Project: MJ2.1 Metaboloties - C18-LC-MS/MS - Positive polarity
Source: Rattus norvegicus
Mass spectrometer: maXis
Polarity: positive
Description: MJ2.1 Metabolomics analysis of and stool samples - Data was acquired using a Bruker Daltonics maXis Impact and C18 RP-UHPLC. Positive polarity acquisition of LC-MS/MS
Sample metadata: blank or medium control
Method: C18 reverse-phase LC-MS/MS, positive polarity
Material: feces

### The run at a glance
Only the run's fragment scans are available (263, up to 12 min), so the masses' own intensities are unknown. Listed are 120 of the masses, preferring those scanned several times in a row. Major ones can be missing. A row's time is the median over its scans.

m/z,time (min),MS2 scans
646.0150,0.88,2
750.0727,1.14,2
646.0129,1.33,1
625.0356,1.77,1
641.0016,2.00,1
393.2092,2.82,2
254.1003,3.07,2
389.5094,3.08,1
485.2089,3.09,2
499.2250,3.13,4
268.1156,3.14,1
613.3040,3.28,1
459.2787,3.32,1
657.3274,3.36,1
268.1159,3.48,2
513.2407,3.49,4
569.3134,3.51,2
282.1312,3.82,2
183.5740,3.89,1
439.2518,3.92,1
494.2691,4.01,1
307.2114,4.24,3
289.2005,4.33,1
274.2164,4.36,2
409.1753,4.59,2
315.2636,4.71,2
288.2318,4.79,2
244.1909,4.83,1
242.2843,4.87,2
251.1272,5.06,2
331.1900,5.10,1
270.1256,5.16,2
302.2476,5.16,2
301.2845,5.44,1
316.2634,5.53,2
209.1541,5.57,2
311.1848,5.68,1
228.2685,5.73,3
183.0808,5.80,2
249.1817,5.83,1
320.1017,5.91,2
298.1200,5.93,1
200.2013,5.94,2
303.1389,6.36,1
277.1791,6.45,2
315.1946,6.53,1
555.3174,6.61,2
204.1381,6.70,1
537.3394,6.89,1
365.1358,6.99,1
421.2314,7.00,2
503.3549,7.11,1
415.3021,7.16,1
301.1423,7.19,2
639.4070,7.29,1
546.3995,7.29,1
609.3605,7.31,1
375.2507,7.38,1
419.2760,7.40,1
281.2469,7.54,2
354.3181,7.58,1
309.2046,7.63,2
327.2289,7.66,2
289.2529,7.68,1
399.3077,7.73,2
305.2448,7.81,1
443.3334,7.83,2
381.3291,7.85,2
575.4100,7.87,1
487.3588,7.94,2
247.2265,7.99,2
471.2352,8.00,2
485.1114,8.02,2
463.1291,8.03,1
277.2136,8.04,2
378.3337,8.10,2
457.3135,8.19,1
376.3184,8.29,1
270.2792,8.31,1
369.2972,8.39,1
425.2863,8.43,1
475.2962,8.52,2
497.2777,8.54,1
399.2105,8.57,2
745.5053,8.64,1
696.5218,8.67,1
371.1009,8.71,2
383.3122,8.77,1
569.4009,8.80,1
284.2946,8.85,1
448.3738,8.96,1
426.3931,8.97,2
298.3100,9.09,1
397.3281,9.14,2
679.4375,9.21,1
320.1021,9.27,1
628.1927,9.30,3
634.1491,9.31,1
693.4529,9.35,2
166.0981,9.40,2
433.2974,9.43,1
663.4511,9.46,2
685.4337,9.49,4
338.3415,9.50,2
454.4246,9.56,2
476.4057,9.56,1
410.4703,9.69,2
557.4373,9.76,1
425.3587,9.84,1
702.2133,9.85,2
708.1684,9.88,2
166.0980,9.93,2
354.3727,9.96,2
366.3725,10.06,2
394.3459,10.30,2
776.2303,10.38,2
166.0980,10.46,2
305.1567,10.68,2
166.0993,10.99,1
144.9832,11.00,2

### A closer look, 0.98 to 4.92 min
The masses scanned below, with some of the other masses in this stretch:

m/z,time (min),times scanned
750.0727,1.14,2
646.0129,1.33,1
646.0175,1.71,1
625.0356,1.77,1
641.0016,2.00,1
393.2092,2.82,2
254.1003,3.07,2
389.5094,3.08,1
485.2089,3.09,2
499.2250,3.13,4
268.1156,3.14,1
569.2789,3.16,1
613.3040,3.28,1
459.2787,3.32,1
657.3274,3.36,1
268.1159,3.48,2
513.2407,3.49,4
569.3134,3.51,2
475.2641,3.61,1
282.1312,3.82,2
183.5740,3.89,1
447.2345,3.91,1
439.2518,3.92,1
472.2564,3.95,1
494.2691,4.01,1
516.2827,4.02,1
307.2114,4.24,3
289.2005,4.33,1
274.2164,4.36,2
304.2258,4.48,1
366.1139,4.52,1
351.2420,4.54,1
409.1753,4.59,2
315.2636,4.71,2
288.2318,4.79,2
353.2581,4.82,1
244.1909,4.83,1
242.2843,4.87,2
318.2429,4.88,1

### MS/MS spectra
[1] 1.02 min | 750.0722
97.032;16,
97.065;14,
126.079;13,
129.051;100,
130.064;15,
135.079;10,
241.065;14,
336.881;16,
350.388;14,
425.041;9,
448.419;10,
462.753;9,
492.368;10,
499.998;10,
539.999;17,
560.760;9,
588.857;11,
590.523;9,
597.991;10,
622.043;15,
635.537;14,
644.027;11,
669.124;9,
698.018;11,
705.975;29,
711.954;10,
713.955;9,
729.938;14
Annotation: Low-mass fragments fit 130.064 C9H8N+, 97.065 C6H9O+.

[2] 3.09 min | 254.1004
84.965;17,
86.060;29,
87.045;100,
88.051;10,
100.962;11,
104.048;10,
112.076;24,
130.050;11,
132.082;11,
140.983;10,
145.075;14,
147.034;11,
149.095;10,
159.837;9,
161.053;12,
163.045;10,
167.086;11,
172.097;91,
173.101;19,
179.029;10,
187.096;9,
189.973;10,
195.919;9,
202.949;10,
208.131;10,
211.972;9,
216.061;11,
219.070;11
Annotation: Best ion formula, uncertain: C10H17NNaO5+. Another ion of the same compound would help confirm this. Confidence 0.84.
Annotated peaks: 187.096 C9H15O4+ (loss of CH2NNaO); 172.097 C8H14NO3+ (loss of C2H3NaO2); 130.050 C5H8NO3+; 112.076 C6H10NO+; 87.045 C4H7O2+; 86.060 C4H8NO+

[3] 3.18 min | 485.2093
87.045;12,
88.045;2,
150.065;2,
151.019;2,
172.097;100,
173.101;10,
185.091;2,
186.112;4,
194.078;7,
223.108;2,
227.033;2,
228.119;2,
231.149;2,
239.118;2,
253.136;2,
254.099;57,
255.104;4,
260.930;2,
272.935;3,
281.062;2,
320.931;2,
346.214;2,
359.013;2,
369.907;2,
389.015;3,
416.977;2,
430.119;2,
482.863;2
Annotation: Best ion formula, uncertain: C20H34N2NaO10+. Confidence 0.89.
Annotated peaks: 254.099 C10H17NNaO5+; 186.112 C9H16NO3+; 172.097 C8H14NO3+; 87.045 C4H7O2+

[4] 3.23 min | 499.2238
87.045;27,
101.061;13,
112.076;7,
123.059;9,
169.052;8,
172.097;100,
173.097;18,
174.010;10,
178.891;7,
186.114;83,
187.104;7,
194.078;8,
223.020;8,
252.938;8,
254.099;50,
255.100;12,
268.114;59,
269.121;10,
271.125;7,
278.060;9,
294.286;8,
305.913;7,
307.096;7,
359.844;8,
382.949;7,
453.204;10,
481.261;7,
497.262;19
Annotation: Low-mass fragments fit 172.097 C8H14NO3+, 112.076 C6H10NO+.

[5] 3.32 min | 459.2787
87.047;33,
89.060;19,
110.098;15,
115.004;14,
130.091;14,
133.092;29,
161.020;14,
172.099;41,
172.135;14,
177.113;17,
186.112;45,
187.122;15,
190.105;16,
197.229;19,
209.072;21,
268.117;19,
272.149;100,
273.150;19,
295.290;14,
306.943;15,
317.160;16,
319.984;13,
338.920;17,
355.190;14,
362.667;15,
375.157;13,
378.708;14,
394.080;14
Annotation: Best ion formula, uncertain: C20H43O11+. This spectrum alone may not be enough to confirm it. Some main peaks are unassigned, so the spectrum may be mixed.

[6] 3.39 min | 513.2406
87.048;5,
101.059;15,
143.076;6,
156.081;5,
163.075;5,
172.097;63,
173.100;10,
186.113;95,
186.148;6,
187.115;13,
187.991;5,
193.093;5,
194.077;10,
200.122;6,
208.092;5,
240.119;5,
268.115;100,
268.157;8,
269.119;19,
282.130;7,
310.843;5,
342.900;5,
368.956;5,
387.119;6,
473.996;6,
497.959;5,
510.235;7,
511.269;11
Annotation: Best ion formula, uncertain: C22H38N2NaO10+. Confidence 0.78.
Annotated peaks: 282.130 C12H21NNaO5+; 268.115 C11H19NNaO5+; 186.148 C10H20NO2+; 186.113 C9H16NO3+; 172.097 C8H14NO3+; 163.075 C10H11O2+; 156.081 C11H10N+; 101.059 C5H9O2+

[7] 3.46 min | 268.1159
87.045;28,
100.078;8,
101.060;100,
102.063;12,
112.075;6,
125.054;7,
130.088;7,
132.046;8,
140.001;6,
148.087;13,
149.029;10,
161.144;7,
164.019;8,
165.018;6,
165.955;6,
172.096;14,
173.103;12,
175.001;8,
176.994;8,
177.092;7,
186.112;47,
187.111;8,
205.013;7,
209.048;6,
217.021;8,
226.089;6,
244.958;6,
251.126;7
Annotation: Low-mass fragments fit 148.087 C8H10N3+, 101.060 C5H9O2+, 87.045 C4H7O2+.

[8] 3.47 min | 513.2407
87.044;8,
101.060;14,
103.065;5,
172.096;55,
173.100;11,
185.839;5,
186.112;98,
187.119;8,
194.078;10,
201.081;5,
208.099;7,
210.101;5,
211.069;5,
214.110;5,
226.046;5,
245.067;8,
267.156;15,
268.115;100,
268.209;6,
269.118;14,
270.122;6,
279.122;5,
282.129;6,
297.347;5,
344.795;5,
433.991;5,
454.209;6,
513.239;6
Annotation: Best ion formula, uncertain: C22H38N2NaO10+. Confidence 0.78.
Annotated peaks: 513.239 C22H38N2NaO10+ (precursor); 454.209 C22H32NO9+; 279.122 C15H19O5+; 268.115 C11H19NNaO5+; 211.069 C7H12N2NaO4+; 194.078 C8H13NNaO3+; 186.112 C9H16NO3+; 172.096 C8H14NO3+; 101.060 C5H9O2+; 87.044 C4H7O2+

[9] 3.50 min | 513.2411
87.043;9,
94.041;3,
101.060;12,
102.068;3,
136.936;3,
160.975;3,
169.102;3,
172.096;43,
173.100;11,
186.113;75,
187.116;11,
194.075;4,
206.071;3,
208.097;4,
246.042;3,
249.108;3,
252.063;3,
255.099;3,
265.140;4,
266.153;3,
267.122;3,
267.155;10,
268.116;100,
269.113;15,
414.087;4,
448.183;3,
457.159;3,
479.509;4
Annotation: Best ion formula, uncertain: C22H38N2NaO10+. Confidence 0.78.
Annotated peaks: 269.113 C12H17N2O5+; 268.116 C11H19NNaO5+; 267.155 C10H23N2O6+; 186.113 C9H16NO3+; 172.096 C8H14NO3+; 101.060 C5H9O2+

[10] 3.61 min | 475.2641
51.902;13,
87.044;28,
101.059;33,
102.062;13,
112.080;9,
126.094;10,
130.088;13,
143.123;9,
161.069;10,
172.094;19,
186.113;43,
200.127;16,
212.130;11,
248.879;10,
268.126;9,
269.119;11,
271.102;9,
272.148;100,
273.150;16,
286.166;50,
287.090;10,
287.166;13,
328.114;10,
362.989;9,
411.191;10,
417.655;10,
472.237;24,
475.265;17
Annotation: Low-mass fragments fit 87.044 C4H7O2+.

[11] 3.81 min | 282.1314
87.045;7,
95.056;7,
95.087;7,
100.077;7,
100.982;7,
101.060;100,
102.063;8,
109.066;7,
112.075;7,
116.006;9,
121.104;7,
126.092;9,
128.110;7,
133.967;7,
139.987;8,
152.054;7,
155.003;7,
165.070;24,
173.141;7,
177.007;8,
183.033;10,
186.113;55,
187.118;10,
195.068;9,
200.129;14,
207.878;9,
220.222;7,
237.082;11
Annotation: Low-mass fragments fit 126.092 C7H12NO+, 101.060 C5H9O2+.

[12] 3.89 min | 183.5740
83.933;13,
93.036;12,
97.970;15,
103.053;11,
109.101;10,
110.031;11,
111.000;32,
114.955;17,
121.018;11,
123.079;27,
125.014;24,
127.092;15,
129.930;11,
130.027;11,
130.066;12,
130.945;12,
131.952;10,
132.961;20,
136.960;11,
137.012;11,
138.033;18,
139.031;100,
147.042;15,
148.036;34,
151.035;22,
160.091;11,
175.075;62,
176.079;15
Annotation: Not annotated.

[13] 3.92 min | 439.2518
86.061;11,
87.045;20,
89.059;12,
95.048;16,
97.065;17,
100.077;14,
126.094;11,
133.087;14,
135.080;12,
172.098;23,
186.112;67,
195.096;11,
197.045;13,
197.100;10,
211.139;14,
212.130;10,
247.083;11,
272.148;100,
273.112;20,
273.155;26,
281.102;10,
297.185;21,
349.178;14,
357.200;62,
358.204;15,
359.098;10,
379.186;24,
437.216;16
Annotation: Low-mass fragments fit 97.065 C6H9O+, 86.061 C4H8NO+.

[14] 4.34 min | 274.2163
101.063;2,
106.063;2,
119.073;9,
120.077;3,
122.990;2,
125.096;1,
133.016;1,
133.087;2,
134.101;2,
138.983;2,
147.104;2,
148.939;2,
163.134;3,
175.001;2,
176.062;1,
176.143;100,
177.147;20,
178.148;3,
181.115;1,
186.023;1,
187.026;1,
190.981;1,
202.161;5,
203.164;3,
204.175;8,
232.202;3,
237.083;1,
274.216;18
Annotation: Formula candidates: C18H28NO+, score 0.55. Top candidate: [M+H]+ of C18H27NO. Under C18H28NO+: assigned ions: 204.175 C14H22N+, 176.143 C12H18N+.

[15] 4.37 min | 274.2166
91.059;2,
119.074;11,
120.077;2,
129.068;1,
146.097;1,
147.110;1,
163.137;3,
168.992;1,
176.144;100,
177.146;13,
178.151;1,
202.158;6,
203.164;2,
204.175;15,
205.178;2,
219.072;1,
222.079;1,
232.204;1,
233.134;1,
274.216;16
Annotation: Formula candidates: C18H28NO+, score 0.56. Under C18H28NO+: fragment formulas: 204.175 C14H22N+, 176.144 C12H18N+.

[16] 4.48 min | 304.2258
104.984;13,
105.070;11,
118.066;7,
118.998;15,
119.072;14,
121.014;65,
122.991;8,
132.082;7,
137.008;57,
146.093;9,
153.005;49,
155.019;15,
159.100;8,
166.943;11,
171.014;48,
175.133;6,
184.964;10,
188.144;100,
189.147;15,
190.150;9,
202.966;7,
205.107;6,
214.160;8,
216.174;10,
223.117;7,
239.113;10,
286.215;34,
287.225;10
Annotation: Best ion formula, uncertain: C19H30NO2+. Some main peaks are unassigned, so the spectrum may be mixed.

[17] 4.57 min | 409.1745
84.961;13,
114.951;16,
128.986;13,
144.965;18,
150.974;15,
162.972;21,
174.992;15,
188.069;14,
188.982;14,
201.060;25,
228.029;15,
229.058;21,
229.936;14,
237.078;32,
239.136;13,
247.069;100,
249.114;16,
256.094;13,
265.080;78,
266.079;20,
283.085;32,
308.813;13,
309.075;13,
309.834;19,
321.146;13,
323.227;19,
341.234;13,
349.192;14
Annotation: [M+Na]+ of C21H26N2O5; best candidate, uncertain: Olodaterol, COc1ccc(CC(C)(C)NCC(O)c2cc(O)cc3c2OCC(=O)N3)cc1. Confidence 0.58.
Annotated peaks: 321.146 C19H22NaO3+ (loss of C2H4N2O2); 283.085 C16H13NO4+•; 266.079 C14H13NNaO3+; 265.080 C10H14N2NaO5+; 256.094 C13H15NNaO3+; 249.114 C17H15NO+•; 247.069 C10H12N2NaO4+; 239.136 C10H20N2NaO3+; 237.078 C15H11NO2+•; 229.058 C10H10N2NaO3+; 188.069 C9H11NNaO2+; 150.974 C3N2NaO4+

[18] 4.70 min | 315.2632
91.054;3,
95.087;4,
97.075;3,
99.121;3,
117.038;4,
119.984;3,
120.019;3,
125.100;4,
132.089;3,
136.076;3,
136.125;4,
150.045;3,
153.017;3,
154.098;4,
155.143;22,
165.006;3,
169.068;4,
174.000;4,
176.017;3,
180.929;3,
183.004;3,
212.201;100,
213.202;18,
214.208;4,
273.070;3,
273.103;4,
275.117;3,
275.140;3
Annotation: Best ion formula, uncertain: C17H35N2O3+. A better scan would help confirm this. Confidence 0.79.
Annotated peaks: 212.201 C13H26NO+; 155.143 C10H19O+
Structure candidates, most likely first: 0.28 2-[3-(decanoylamino)propyl-dimethylazaniumyl]acetate, CCCCCCCCCC(=O)NCCC[N+](C)(C)CC(=O)[O-] as [M+H]+; 0.05 carboxymethyl-[3-(decanoylamino)propyl]-dimethylazanium, CCCCCCCCCC(=O)NCCC[N+](C)(C)CC(=O)O as [M]+; 0.03 CCCCCC(CCC)C(=O)NCCC[N+](C)(C)CC(=O)O as [M]+; 0.64 other

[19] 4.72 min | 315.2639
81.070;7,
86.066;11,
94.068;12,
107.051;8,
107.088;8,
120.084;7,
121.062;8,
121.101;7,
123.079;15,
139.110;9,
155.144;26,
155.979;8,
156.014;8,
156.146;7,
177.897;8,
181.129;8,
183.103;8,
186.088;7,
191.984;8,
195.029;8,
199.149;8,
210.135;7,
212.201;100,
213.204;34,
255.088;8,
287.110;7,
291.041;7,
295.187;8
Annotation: Best ion formula, uncertain: C17H35N2O3+. Confidence 0.80.
Annotated peaks: 212.201 C13H26NO+; 155.144 C10H19O+; 121.101 C9H13+; 81.070 C6H9+

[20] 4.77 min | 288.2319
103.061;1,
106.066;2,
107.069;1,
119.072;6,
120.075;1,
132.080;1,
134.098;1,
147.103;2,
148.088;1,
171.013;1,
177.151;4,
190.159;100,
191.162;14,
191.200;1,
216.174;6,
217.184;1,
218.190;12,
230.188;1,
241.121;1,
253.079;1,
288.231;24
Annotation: C19H30NO+; most likely C19H29NO as [M+H]+. No structure assigned. Confidence 0.81.
Annotated peaks: 288.231 C19H30NO+ (precursor); 218.190 C15H24N+ (loss of C4H6O); 216.174 C15H22N+ (loss of C4H8O); 190.159 C13H20N+ (loss of C6H10O)

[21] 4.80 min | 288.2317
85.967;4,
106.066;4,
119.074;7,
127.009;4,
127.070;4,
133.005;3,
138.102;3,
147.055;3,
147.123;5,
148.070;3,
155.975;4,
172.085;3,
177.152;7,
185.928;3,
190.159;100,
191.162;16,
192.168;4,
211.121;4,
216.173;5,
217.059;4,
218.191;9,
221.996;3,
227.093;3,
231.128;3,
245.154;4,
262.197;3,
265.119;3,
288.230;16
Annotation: C19H30NO+; most likely C19H29NO as [M+H]+. No structure assigned. Confidence 0.77.
Annotated peaks: 288.230 C19H30NO+ (precursor); 218.191 C15H24N+ (loss of C4H6O); 190.159 C13H20N+ (loss of C6H10O)

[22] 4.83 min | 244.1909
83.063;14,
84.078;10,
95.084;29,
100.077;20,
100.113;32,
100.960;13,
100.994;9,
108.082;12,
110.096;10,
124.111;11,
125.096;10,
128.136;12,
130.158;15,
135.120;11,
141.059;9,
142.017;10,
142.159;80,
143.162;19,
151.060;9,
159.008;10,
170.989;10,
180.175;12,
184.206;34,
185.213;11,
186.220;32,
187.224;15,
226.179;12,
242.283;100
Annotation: Best ion formula, uncertain: C13H26NO3+.

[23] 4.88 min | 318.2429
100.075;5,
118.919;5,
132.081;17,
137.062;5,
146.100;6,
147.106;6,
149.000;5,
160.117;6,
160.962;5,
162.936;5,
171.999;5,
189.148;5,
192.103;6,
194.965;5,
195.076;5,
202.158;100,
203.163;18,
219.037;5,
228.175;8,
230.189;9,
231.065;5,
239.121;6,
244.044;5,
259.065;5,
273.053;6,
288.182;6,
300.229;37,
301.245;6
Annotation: C20H32NO2+; most likely C20H31NO2 as [M+H]+. No structure assigned. Confidence 0.78.
Annotated peaks: 230.189 C16H24N+ (loss of C4H8O2); 228.175 C16H22N+ (loss of C4H10O2); 202.158 C14H20N+; 192.103 C11H14NO2+; 132.081 C9H10N+; 100.075 C5H10NO+

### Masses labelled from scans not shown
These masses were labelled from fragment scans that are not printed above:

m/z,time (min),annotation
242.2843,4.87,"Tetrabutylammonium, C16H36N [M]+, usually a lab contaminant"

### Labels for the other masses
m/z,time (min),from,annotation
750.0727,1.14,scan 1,unlabelled
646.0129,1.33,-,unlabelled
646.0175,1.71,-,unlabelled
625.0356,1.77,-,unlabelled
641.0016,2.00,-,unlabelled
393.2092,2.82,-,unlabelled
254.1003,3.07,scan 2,tentatively C10H17NNaO5+
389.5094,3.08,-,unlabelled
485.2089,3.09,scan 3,tentatively C20H34N2NaO10+
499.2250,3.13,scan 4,unlabelled
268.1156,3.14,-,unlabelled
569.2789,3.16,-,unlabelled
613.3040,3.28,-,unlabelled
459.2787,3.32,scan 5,tentatively C20H43O11+ (the spectrum may be mixed)
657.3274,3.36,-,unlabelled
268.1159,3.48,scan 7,unlabelled
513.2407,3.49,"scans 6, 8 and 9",tentatively C22H38N2NaO10+
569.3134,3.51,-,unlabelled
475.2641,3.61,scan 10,unlabelled
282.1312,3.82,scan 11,unlabelled
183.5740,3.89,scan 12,unlabelled
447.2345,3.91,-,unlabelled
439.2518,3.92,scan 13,unlabelled
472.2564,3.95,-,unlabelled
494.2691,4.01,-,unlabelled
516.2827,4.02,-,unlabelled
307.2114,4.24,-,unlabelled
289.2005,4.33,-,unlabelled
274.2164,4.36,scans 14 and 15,unlabelled
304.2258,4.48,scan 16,tentatively C19H30NO2+ (the spectrum may be mixed)
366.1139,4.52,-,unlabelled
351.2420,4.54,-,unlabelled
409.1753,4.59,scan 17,"tentatively Olodaterol, C21H26N2O5 [M+Na]+"
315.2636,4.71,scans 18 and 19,tentatively C17H35N2O3+
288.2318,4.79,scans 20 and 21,probably C19H29NO [M+H]+
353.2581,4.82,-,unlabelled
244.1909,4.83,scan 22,tentatively C13H26NO3+
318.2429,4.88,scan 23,probably C20H31NO2 [M+H]+